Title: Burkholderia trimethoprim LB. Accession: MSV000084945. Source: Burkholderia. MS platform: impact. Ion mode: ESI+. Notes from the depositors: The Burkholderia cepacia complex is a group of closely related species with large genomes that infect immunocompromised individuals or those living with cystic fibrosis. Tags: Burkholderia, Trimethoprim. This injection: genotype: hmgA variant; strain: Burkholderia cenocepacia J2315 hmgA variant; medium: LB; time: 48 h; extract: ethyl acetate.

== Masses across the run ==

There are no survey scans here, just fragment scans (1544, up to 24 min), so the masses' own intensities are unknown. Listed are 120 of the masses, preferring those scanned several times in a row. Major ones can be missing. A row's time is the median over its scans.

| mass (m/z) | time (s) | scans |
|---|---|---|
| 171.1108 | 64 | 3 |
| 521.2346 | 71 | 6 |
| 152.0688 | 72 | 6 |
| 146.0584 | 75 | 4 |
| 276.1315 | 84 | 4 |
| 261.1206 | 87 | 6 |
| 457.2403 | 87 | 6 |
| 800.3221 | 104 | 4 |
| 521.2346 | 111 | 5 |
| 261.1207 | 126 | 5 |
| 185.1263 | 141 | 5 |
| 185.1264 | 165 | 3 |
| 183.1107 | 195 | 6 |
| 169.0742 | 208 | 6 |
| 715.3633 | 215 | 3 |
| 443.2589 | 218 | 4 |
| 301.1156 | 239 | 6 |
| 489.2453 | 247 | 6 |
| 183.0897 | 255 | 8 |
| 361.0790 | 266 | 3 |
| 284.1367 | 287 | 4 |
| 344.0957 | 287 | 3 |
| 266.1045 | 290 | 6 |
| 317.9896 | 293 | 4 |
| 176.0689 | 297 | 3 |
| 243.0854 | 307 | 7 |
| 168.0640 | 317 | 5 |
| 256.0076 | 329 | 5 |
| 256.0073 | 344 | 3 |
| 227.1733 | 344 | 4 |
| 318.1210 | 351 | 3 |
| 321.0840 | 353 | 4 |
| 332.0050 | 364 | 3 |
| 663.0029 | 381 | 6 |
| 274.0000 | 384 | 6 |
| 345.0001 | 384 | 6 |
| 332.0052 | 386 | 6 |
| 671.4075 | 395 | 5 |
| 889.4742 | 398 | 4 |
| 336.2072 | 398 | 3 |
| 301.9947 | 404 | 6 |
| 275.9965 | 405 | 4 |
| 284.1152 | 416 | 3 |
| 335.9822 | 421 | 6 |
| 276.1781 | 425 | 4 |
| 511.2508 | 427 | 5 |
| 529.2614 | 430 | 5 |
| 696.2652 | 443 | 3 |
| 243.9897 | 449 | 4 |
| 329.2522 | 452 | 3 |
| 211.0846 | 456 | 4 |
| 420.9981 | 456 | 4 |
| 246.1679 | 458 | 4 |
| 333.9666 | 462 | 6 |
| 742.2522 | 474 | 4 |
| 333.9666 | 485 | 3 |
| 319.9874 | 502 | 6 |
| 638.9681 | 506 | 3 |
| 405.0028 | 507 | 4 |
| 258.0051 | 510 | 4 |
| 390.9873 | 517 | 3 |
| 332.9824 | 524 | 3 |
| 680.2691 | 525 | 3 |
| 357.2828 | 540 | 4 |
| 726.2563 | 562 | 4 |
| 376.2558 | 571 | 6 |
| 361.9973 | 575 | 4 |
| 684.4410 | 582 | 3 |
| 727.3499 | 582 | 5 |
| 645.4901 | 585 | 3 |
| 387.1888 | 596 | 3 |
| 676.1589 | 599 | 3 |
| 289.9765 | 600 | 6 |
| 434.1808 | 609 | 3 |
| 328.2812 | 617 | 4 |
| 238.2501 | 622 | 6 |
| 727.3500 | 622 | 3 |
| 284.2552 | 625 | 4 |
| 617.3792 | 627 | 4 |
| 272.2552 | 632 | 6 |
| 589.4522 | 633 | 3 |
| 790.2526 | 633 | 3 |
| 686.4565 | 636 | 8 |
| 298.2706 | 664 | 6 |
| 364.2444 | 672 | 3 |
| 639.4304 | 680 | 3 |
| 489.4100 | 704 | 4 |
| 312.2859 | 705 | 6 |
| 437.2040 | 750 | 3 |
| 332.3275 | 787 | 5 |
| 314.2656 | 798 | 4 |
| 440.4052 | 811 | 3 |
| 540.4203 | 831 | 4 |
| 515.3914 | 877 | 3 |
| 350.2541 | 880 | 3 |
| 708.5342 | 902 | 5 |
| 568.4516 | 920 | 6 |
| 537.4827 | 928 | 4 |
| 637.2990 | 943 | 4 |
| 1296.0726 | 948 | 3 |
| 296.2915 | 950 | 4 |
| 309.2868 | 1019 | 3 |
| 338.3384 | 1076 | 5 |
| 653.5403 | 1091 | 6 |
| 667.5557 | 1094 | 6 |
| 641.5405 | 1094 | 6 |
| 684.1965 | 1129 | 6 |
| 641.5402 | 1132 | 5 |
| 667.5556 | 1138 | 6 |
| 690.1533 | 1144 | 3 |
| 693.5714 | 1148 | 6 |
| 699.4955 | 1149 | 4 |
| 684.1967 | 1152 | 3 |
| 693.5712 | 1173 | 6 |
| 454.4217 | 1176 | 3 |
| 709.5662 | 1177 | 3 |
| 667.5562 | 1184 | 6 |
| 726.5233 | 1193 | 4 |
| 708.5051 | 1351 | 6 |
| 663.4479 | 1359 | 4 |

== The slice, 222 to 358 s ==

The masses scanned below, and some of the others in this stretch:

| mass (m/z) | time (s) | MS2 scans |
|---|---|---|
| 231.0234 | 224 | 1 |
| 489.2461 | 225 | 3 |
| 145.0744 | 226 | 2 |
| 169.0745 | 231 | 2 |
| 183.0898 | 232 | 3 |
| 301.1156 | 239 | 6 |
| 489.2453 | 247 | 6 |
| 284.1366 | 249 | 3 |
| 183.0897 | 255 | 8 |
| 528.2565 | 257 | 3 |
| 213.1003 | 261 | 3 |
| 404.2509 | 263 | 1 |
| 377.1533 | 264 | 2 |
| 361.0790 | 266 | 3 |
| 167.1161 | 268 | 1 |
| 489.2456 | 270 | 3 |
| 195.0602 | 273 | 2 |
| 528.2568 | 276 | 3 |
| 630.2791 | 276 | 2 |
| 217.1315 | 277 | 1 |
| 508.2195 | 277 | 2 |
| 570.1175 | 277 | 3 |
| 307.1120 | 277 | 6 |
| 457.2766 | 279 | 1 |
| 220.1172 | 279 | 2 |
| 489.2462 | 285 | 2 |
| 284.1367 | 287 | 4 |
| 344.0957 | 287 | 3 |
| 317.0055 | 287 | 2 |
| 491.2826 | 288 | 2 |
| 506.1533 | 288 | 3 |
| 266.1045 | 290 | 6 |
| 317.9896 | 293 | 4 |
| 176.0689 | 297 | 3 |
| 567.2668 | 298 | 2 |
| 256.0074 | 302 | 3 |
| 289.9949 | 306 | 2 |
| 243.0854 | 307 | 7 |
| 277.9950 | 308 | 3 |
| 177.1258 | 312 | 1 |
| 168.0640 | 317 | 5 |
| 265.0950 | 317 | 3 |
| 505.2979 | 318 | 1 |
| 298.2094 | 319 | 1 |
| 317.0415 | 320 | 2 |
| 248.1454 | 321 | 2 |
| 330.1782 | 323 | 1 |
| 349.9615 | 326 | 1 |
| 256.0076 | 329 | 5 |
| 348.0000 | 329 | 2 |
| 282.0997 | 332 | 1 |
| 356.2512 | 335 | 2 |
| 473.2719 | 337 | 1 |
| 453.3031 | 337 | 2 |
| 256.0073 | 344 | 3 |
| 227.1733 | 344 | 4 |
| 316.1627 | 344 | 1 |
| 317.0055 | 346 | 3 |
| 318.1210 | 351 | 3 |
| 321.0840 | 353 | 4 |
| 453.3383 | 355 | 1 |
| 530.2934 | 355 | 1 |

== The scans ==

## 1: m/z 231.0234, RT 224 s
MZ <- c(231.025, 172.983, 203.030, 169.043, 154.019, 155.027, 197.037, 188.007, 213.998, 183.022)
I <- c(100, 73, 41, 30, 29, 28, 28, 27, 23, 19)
Ion C8H11N2O2S2+, likely [M+H]+ of C8H10N2O2S2; structure open.
Chance of each structure for C8H10N2O2S2 [M+H]+:
  CSC1=C(N)C(=O)C(SC)=C(N)C1=O (in silico) (7%)
  CSC1=C(SC)C(=O)C(N)=C(N)C1=O (in silico) (5%)
  not listed (88%)
Peaks:
  231.025 C8H11N2O2S2+ precursor
  213.998 C8H8NO2S2+ (NH3 lost)
  203.030 C7H11N2OS2+ (CO lost)
  197.037 C8H9N2O2S+ (H2S lost)
  188.007 C6H8N2OS2+•
  183.022 C7H7N2O2S+ (CH4S lost)
  172.983 C5H5N2OS2+ (C3H6O lost)
  169.043 C7H9N2OS+ (CH2OS lost)
  155.027 C6H7N2OS+ (C2H4OS lost)
  154.019 C6H6N2OS+•

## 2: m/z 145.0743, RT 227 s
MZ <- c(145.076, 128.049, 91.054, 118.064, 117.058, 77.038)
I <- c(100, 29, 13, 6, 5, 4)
Ion C9H9N2+, likely [M+H]+ of C9H8N2; structure open.
Peaks:
  145.076 C9H9N2+ precursor
  128.049 C9H6N+ (NH3 lost)
  118.064 C8H8N+ (HCN lost)
  117.058 C8H7N+•
  91.054 C7H7+ (C2H2N2 lost)
  77.038 C6H5+ (C3H4N2 lost)

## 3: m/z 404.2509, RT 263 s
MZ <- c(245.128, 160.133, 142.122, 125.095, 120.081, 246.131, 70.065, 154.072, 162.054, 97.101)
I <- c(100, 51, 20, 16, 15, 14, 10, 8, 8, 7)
Tentative formulas, best first: C22H34N3O4+, score 0.61. If right, neutral C22H33N3O4, [M+H]+. Under C22H34N3O4+: fragment formulas: 245.128 C14H17N2O2+, 162.054 C9H8NO2+, 160.133 C8H18NO2+, 142.122 C8H16NO+, 125.095 C8H13O+, 120.081 C8H10N+, 97.101 C7H13+, 70.065 C4H8N+.

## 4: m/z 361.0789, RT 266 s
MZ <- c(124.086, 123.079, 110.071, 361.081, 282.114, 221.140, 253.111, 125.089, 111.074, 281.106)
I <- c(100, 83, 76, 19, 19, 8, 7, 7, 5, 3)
By mass alone: 124.086 C6H10N3+, 110.071 C5H8N3+.

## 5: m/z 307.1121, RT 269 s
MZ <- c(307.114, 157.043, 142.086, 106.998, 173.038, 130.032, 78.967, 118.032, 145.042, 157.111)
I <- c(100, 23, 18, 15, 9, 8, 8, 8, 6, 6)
By mass alone: 142.086 C7H12NO2+. Tentative formulas, best first: C12H23N2O3S2+, score 0.14.

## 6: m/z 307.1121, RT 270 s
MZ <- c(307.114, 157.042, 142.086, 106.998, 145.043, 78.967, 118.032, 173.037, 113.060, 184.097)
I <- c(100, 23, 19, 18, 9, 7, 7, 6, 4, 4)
By mass alone: 142.086 C7H12NO2+, 113.060 C6H9O2+. Tentative formulas, best first: C12H23N2O3S2+, score 0.15.

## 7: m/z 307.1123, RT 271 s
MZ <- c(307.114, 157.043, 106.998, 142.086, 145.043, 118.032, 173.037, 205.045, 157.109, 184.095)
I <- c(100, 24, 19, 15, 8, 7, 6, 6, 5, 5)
By mass alone: 142.086 C7H12NO2+.

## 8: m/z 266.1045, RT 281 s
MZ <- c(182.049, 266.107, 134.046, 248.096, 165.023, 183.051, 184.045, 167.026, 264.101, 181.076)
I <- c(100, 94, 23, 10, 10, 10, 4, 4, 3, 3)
[M+H]+ of C11H15N5OS, probably CSc1nc(NCC=C(C)CO)c2[nH]cnc2n1. Class: Imidazopyrimidines.
Chance of each structure for C11H15N5OS [M+H]+:
  CSc1nc(NCC=C(C)CO)c2[nH]cnc2n1 (73%)
  not listed (27%)
Peaks:
  248.096 C11H14N5S+ (H2O lost)
  182.049 C6H8N5S+ (C5H8O lost)
  165.023 C6H5N4S+
  134.046 C5H4N5+

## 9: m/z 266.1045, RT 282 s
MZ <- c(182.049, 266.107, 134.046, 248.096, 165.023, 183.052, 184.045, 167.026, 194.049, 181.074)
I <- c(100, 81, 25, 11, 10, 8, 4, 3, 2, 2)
[M+H]+ of C11H15N5OS, probably CSc1nc(NCC=C(C)CO)c2[nH]cnc2n1. Class: Imidazopyrimidines.
Chance of each structure for C11H15N5OS [M+H]+:
  CSc1nc(NCC=C(C)CO)c2[nH]cnc2n1 (73%)
  not listed (27%)
Peaks:
  248.096 C11H14N5S+ (H2O lost)
  182.049 C6H8N5S+ (C5H8O lost)
  165.023 C6H5N4S+
  134.046 C5H4N5+

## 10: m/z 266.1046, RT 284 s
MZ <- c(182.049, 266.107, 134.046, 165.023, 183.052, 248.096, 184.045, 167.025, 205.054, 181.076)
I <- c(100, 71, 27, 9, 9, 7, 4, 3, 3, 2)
[M+H]+ of C11H15N5OS, probably CSc1nc(NCC=C(C)CO)c2[nH]cnc2n1. Class: Imidazopyrimidines.
Chance of each structure for C11H15N5OS [M+H]+:
  CSc1nc(NCC=C(C)CO)c2[nH]cnc2n1 (73%)
  not listed (27%)
Peaks:
  266.107 C11H16N5OS+ precursor
  248.096 C11H14N5S+ (H2O lost)
  182.049 C6H8N5S+ (C5H8O lost)
  165.023 C6H5N4S+
  134.046 C5H4N5+

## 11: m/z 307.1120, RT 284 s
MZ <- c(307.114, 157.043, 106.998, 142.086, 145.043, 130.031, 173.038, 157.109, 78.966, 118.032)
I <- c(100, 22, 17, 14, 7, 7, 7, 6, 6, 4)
By mass alone: 142.086 C7H12NO2+. Tentative formulas, best first: C12H23N2O3S2+, score 0.17.

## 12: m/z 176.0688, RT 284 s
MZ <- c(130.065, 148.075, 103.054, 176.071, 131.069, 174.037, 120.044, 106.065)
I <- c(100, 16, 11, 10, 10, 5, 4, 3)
[M+H]+ of C10H9NO2; best candidate, uncertain: Indole-3-acetic acid, O=C(O)Cc1c[nH]c2ccccc12. Class: Indoles and derivatives.
Chance of each structure for C10H9NO2 [M+H]+:
  Indole-3-acetic acid, O=C(O)Cc1c[nH]c2ccccc12 (70%)
  not listed (30%)
Peaks:
  176.071 C10H10NO2+ precursor
  148.075 C9H10NO+ (CO lost)
  130.065 C9H8N+ (CH2O2 lost)
  103.054 C8H7+ (C2H3NO2 lost)

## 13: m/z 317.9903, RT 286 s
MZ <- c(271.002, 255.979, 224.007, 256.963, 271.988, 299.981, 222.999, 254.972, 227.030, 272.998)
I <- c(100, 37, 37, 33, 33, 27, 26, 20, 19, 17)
Likely inorganic or metal-containing ion. This scan alone may not settle the call.

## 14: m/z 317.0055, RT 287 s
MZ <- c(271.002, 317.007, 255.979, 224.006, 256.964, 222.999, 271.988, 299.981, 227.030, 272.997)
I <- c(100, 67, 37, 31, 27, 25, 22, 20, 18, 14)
Losses from the precursor: NH3 to 299.981, CH3NO to 271.988, CH2O2 to 271.002.

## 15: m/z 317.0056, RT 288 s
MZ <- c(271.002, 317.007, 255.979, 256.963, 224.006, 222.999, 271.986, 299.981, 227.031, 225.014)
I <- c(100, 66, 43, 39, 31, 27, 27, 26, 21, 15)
Losses from the precursor: NH3 to 299.981, CH3NO to 271.986, CH2O2 to 271.002.

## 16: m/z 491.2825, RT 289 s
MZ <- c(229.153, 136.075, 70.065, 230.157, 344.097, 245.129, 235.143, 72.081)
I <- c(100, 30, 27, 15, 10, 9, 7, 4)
Tentatively tyrosyl-l-valyl-l-prolyl-l-leucine, CC(C)CC(NC(=O)C1CCCN1C(=O)C(NC(=O)C(N)Cc1ccc(O)cc1)C(C)C)C(=O)O or a related isomer (C25H38N4O6, [M+H]+).
Chance of each structure for C25H38N4O6 [M+H]+:
  tyrosyl-l-valyl-l-prolyl-l-leucine, CC(C)CC(NC(=O)C1CCCN1C(=O)C(NC(=O)C(N)Cc1ccc(O)cc1)C(C)C)C(=O)O (44%)
  CCC(C)C(NC(=O)C1CCCN1C(=O)C(NC(=O)C(N)Cc1ccc(O)cc1)C(C)C)C(=O)O (in silico) (4%)
  not listed (52%)
Peaks:
  245.129 C14H17N2O2+
  235.143 C13H19N2O2+
  229.153 C11H21N2O3+
  136.075 C8H10NO+
  70.065 C4H8N+

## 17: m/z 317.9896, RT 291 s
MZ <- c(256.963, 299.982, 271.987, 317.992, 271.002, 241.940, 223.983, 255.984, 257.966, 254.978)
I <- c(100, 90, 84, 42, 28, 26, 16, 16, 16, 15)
Likely inorganic or metal-containing ion.

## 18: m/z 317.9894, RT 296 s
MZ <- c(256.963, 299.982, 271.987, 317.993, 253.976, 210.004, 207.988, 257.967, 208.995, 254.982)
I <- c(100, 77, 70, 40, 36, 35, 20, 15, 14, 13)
Likely inorganic or metal-containing ion.

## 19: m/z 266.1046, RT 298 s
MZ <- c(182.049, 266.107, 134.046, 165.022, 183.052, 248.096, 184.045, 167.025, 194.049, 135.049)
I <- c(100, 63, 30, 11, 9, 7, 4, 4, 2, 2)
[M+H]+ of C11H15N5OS, probably CSc1nc(NCC=C(C)CO)c2[nH]cnc2n1. Class: Imidazopyrimidines.
Chance of each structure for C11H15N5OS [M+H]+:
  CSc1nc(NCC=C(C)CO)c2[nH]cnc2n1 (73%)
  not listed (27%)
Peaks:
  266.107 C11H16N5OS+ precursor
  248.096 C11H14N5S+ (H2O lost)
  182.049 C6H8N5S+ (C5H8O lost)
  165.022 C6H5N4S+
  134.046 C5H4N5+

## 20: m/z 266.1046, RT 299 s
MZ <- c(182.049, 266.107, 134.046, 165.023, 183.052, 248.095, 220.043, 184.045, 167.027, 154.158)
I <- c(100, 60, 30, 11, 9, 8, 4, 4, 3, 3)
[M+H]+ of C11H15N5OS, probably CSc1nc(NCC=C(C)CO)c2[nH]cnc2n1. Class: Imidazopyrimidines.
Chance of each structure for C11H15N5OS [M+H]+:
  CSc1nc(NCC=C(C)CO)c2[nH]cnc2n1 (73%)
  not listed (27%)
Peaks:
  266.107 C11H16N5OS+ precursor
  248.095 C11H14N5S+ (H2O lost)
  182.049 C6H8N5S+ (C5H8O lost)
  165.023 C6H5N4S+
  134.046 C5H4N5+

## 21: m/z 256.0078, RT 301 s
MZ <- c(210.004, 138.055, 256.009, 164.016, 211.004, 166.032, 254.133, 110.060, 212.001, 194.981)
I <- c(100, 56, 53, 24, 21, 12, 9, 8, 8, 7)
Ion C10H10NO3S2+, likely [M+H]+ of C10H9NO3S2; structure open.
Chance of each structure for C10H9NO3S2 [M+H]+:
  2-[(6-methoxy-1,3-benzothiazol-2-yl)sulfanyl]acetic acid, COc1ccc2nc(SCC(=O)O)sc2c1 (46%)
  2-[(5-methoxy-1,3-benzothiazol-2-yl)sulfanyl]acetic acid, COc1ccc2sc(SCC(=O)O)nc2c1 (10%)
  not listed (44%)
Peaks:
  256.009 C10H10NO3S2+ precursor
  210.004 C9H8NOS2+ (CH2O2 lost)
  166.032 C8H8NOS+ (C2H2O2S lost)
  164.016 C8H6NOS+ (C2H4O2S lost)
  138.055 C7H8NO2+
  110.060 C6H8NO+

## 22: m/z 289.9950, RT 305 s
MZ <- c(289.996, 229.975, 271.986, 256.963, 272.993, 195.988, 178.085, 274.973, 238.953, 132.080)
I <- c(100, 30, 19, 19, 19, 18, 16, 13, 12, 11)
Likely metal adduct ion.

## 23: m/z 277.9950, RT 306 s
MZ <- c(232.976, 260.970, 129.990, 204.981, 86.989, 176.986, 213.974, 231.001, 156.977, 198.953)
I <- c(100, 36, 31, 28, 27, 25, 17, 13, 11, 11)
Ion C9H12NO3S3+, likely [M+H]+ of C9H11NO3S3; structure open.
Peaks:
  260.970 C9H9O3S3+ (NH3 lost)
  232.976 C8H9O2S3+ (CH3NO lost)
  231.001 C8H9NO3S2+•
  213.974 C8H6O3S2+•
  204.981 C7H9OS3+ (C2H3NO2 lost)
  176.986 C6H9S3+
  156.977 C6H5OS2+
  86.989 C3H3OS+

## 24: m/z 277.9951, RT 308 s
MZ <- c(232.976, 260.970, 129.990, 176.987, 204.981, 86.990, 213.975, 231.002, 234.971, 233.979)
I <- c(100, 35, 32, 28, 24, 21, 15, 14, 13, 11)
Ion C9H12NO3S3+, likely [M+H]+ of C9H11NO3S3; structure open.
Peaks:
  260.970 C9H9O3S3+ (NH3 lost)
  232.976 C8H9O2S3+ (CH3NO lost)
  231.002 C8H9NO3S2+•
  213.975 C8H6O3S2+•
  204.981 C7H9OS3+ (C2H3NO2 lost)
  86.990 C3H3OS+

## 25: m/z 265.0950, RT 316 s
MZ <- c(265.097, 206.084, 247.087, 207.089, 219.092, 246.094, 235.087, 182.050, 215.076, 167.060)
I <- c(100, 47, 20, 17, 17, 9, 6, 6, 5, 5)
[M+H]+ of C16H12N2O2, probably Perlolyrine, OCc1ccc(-c2nccc3c2[nH]c2ccccc23)o1.
Chance of each structure for C16H12N2O2 [M+H]+:
  Perlolyrine, OCc1ccc(-c2nccc3c2[nH]c2ccccc23)o1 (72%)
  not listed (28%)
Peaks:
  265.097 C16H13N2O2+ precursor
  235.087 C15H11N2O+ (CH2O lost)
  219.092 C15H11N2+ (CH2O2 lost)
  206.084 C14H10N2+•
  167.060 C11H7N2+ (C5H6O2 lost)

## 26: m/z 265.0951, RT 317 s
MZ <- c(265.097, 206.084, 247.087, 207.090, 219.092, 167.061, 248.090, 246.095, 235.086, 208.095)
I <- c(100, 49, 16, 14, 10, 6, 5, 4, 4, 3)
[M+H]+ of C16H12N2O2, probably Perlolyrine, OCc1ccc(-c2nccc3c2[nH]c2ccccc23)o1.
Chance of each structure for C16H12N2O2 [M+H]+:
  Perlolyrine, OCc1ccc(-c2nccc3c2[nH]c2ccccc23)o1 (74%)
  not listed (26%)
Peaks:
  265.097 C16H13N2O2+ precursor
  247.087 C16H11N2O+ (H2O lost)
  235.086 C15H11N2O+ (CH2O lost)
  219.092 C15H11N2+ (CH2O2 lost)
  206.084 C14H10N2+•
  167.061 C11H7N2+ (C5H6O2 lost)

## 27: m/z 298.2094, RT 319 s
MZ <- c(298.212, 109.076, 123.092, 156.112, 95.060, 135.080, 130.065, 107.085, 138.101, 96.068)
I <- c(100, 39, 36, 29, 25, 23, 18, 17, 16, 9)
Tentative formulas, best first: C15H28N3O3+, score 0.77. If right, neutral C15H27N3O3, [M+H]+. Under C15H28N3O3+: peaks explained: 156.112 C7H14N3O+, 138.101 C7H12N3+, 135.080 C9H11O+, 130.065 C9H8N+, 123.092 C7H11N2+, 109.076 C6H9N2+, 107.085 C8H11+, 95.060 C5H7N2+.

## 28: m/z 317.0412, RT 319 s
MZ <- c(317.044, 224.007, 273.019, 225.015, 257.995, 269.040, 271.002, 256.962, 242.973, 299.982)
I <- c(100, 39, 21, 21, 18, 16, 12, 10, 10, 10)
Losses from the precursor: C2H6O to 271.002, CH4S to 269.040.

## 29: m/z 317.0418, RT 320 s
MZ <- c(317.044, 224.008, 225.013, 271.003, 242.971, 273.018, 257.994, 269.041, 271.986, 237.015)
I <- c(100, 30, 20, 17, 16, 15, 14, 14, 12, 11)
Losses from the precursor: C2H7N to 271.986, C2H6O to 271.003, CH4S to 269.041.

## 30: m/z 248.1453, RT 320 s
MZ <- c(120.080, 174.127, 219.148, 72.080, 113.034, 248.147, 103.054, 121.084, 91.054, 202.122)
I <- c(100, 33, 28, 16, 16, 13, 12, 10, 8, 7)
By mass alone: 174.127 C12H16N+, 120.080 C8H10N+, 103.054 C8H7+, 91.054 C7H7+, 72.080 C4H10N+.

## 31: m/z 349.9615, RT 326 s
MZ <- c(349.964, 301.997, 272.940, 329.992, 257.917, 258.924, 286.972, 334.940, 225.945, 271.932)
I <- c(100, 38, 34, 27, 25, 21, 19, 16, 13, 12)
Likely inorganic or metal-containing ion.

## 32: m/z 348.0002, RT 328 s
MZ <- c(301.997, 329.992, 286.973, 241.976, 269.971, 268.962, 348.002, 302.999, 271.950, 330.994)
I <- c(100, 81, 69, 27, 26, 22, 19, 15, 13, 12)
Ion formula probably C12H14NO5S3+.
Peaks:
  348.002 C12H14NO5S3+ precursor
  329.992 C12H12NO4S3+ (H2O lost)
  301.997 C11H12NO3S3+ (CH2O2 lost)
  286.973 C10H9NO3S3+•
  271.950 C9H6NO3S3+ (C3H8O2 lost)
  269.971 C10H8NO2S3+ (C2H6O3 lost)
  268.962 C10H7NO2S3+•
  241.976 C9H8NOS3+

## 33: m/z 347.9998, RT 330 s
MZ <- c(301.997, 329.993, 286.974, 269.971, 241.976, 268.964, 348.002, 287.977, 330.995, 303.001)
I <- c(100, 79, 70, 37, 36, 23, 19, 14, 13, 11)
Ion formula probably C12H14NO5S3+.
Peaks:
  348.002 C12H14NO5S3+ precursor
  301.997 C11H12NO3S3+ (CH2O2 lost)
  286.974 C10H9NO3S3+•
  269.971 C10H8NO2S3+ (C2H6O3 lost)
  241.976 C9H8NOS3+

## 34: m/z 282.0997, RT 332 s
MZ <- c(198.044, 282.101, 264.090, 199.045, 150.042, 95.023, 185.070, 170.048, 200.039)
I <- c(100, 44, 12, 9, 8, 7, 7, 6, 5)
Ion C11H16N5O2S+, likely [M+H]+ of C11H15N5O2S; structure open. Class: Imidazopyrimidines.
Chance of each structure for C11H15N5O2S [M+H]+:
  CSc1nc(NCC=C(C)CO)c2[nH]c(=O)[nH]c2n1 (in silico) (10%)
  not listed (90%)
Peaks:
  282.101 C11H16N5O2S+ precursor
  264.090 C11H14N5OS+ (H2O lost)
  198.044 C6H8N5OS+ (C5H8O lost)
  170.048 C5H8N5S+
  95.023 C4H3N2O+

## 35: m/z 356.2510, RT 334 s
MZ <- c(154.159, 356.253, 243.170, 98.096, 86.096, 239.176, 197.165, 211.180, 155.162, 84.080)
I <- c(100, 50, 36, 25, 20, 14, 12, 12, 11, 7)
Ion C18H34N3O4+, likely [M+H]+ of C18H33N3O4; structure open. Class: Carboxylic acids and derivatives.
Peaks:
  356.253 C18H34N3O4+ precursor
  243.170 C12H23N2O3+
  239.176 C13H23N2O2+
  211.180 C12H23N2O+
  197.165 C11H21N2O+
  154.159 C10H20N+
  98.096 C6H12N+
  86.096 C5H12N+
  84.080 C5H10N+

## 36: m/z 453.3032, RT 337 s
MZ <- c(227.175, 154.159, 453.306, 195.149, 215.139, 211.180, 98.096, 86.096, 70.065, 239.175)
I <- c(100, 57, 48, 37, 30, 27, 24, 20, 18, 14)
Ion formula probably C23H41N4O5+.
Peaks:
  453.306 C23H41N4O5+ precursor
  239.175 C13H23N2O2+
  227.175 C12H23N2O2+
  215.139 C10H19N2O3+
  211.180 C12H23N2O+
  195.149 C11H19N2O+
  154.159 C10H20N+
  98.096 C6H12N+
  86.096 C5H12N+
  70.065 C4H8N+

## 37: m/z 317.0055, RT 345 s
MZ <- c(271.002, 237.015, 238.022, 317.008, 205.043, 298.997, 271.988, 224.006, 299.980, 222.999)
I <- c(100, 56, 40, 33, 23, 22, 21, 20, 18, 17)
Losses from the precursor: NH3 to 299.980, H2O to 298.997, CH2O2 to 271.002.

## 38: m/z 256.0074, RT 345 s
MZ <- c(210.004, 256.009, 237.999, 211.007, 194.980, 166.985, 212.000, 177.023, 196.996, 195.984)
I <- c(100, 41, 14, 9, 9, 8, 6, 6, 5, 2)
Ion C10H10NO3S2+, likely [M+H]+ of C10H9NO3S2; structure open.
Chance of each structure for C10H9NO3S2 [M+H]+:
  2-[(6-methoxy-1,3-benzothiazol-2-yl)sulfanyl]acetic acid, COc1ccc2nc(SCC(=O)O)sc2c1 (46%)
  2-[(5-methoxy-1,3-benzothiazol-2-yl)sulfanyl]acetic acid, COc1ccc2sc(SCC(=O)O)nc2c1 (10%)
  not listed (44%)
Peaks:
  256.009 C10H10NO3S2+ precursor
  237.999 C10H8NO2S2+ (H2O lost)
  210.004 C9H8NOS2+ (CH2O2 lost)

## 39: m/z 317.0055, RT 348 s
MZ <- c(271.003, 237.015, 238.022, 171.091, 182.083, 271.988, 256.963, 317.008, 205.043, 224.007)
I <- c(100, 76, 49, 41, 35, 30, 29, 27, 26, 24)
Losses from the precursor: CH2O2 to 271.003.

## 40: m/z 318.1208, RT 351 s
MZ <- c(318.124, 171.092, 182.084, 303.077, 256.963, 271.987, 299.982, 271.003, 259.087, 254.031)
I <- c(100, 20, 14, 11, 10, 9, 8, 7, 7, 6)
Ion formula probably C19H16N3O2+.

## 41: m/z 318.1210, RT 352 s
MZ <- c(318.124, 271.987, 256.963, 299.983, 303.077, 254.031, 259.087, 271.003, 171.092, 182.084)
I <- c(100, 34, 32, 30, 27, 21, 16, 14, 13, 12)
Likely metal adduct ion.

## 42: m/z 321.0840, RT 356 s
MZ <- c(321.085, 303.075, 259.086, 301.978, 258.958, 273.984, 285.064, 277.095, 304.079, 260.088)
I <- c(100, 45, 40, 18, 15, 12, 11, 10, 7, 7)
Losses from the precursor: H2O to 303.075.

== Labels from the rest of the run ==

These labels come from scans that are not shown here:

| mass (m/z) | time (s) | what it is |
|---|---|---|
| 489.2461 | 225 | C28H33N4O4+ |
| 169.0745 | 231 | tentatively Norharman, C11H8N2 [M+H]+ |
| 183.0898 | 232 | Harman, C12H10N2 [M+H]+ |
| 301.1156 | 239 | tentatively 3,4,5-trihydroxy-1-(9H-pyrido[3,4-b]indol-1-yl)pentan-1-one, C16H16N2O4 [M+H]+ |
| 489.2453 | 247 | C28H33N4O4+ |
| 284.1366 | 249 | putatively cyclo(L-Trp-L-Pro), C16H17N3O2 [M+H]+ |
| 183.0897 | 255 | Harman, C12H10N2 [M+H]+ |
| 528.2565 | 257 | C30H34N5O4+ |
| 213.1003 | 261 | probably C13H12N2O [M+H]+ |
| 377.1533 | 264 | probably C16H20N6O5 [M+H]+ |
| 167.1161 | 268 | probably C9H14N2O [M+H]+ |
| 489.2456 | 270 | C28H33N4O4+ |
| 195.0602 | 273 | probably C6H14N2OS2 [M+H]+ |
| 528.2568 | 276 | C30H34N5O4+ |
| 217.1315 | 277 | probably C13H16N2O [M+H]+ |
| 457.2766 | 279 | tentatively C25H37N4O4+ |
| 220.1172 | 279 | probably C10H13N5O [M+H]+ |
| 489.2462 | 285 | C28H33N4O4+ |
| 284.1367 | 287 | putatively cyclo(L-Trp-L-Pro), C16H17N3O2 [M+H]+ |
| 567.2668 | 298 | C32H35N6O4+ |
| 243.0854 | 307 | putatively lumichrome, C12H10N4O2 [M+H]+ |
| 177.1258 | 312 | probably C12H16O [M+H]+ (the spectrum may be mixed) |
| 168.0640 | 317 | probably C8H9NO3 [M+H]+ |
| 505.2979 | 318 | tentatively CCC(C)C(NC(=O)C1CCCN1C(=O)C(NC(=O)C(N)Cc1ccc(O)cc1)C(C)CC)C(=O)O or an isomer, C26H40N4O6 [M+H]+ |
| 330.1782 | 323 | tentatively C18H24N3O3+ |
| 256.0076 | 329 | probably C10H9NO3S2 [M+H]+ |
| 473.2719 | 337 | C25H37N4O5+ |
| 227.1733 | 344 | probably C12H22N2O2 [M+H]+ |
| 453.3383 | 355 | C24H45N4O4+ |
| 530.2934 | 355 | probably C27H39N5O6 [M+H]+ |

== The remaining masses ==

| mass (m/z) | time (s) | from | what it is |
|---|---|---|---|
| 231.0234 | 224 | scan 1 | probably C8H10N2O2S2 [M+H]+ |
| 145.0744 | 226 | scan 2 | probably C9H8N2 [M+H]+ |
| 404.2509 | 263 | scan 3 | not assigned |
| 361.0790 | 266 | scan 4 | not assigned |
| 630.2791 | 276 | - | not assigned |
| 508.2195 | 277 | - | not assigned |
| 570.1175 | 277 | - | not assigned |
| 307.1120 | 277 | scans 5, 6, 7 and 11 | not assigned |
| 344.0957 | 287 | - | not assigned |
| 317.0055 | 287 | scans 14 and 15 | not assigned |
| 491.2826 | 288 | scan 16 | tentatively tyrosyl-l-valyl-l-prolyl-l-leucine or an isomer, C25H38N4O6 [M+H]+ |
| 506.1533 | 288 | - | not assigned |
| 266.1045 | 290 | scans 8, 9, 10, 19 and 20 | likely CSc1nc(NCC=C(C)CO)c2[nH]cnc2n1, C11H15N5OS [M+H]+ |
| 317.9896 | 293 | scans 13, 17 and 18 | probably an inorganic or metal-containing ion |
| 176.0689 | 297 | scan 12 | tentatively Indole-3-acetic acid, C10H9NO2 [M+H]+ |
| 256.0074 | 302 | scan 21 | probably C10H9NO3S2 [M+H]+ |
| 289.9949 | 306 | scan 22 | probably a metal adduct ion |
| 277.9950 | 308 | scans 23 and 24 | probably C9H11NO3S3 [M+H]+ |
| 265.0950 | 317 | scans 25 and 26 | likely Perlolyrine, C16H12N2O2 [M+H]+ |
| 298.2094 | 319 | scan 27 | not assigned |
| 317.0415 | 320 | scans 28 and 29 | not assigned |
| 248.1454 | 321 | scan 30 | not assigned |
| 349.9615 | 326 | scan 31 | probably an inorganic or metal-containing ion |
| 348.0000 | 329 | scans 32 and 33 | tentatively C12H14NO5S3+ |
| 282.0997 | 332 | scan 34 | probably C11H15N5O2S [M+H]+ |
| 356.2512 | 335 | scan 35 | probably C18H33N3O4 [M+H]+ |
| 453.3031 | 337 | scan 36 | tentatively C23H41N4O5+ |
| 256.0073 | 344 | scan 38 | probably C10H9NO3S2 [M+H]+ |
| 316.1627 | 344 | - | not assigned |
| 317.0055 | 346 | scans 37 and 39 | not assigned |
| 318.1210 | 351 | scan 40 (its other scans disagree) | tentatively C19H16N3O2+ |
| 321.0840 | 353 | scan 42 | not assigned |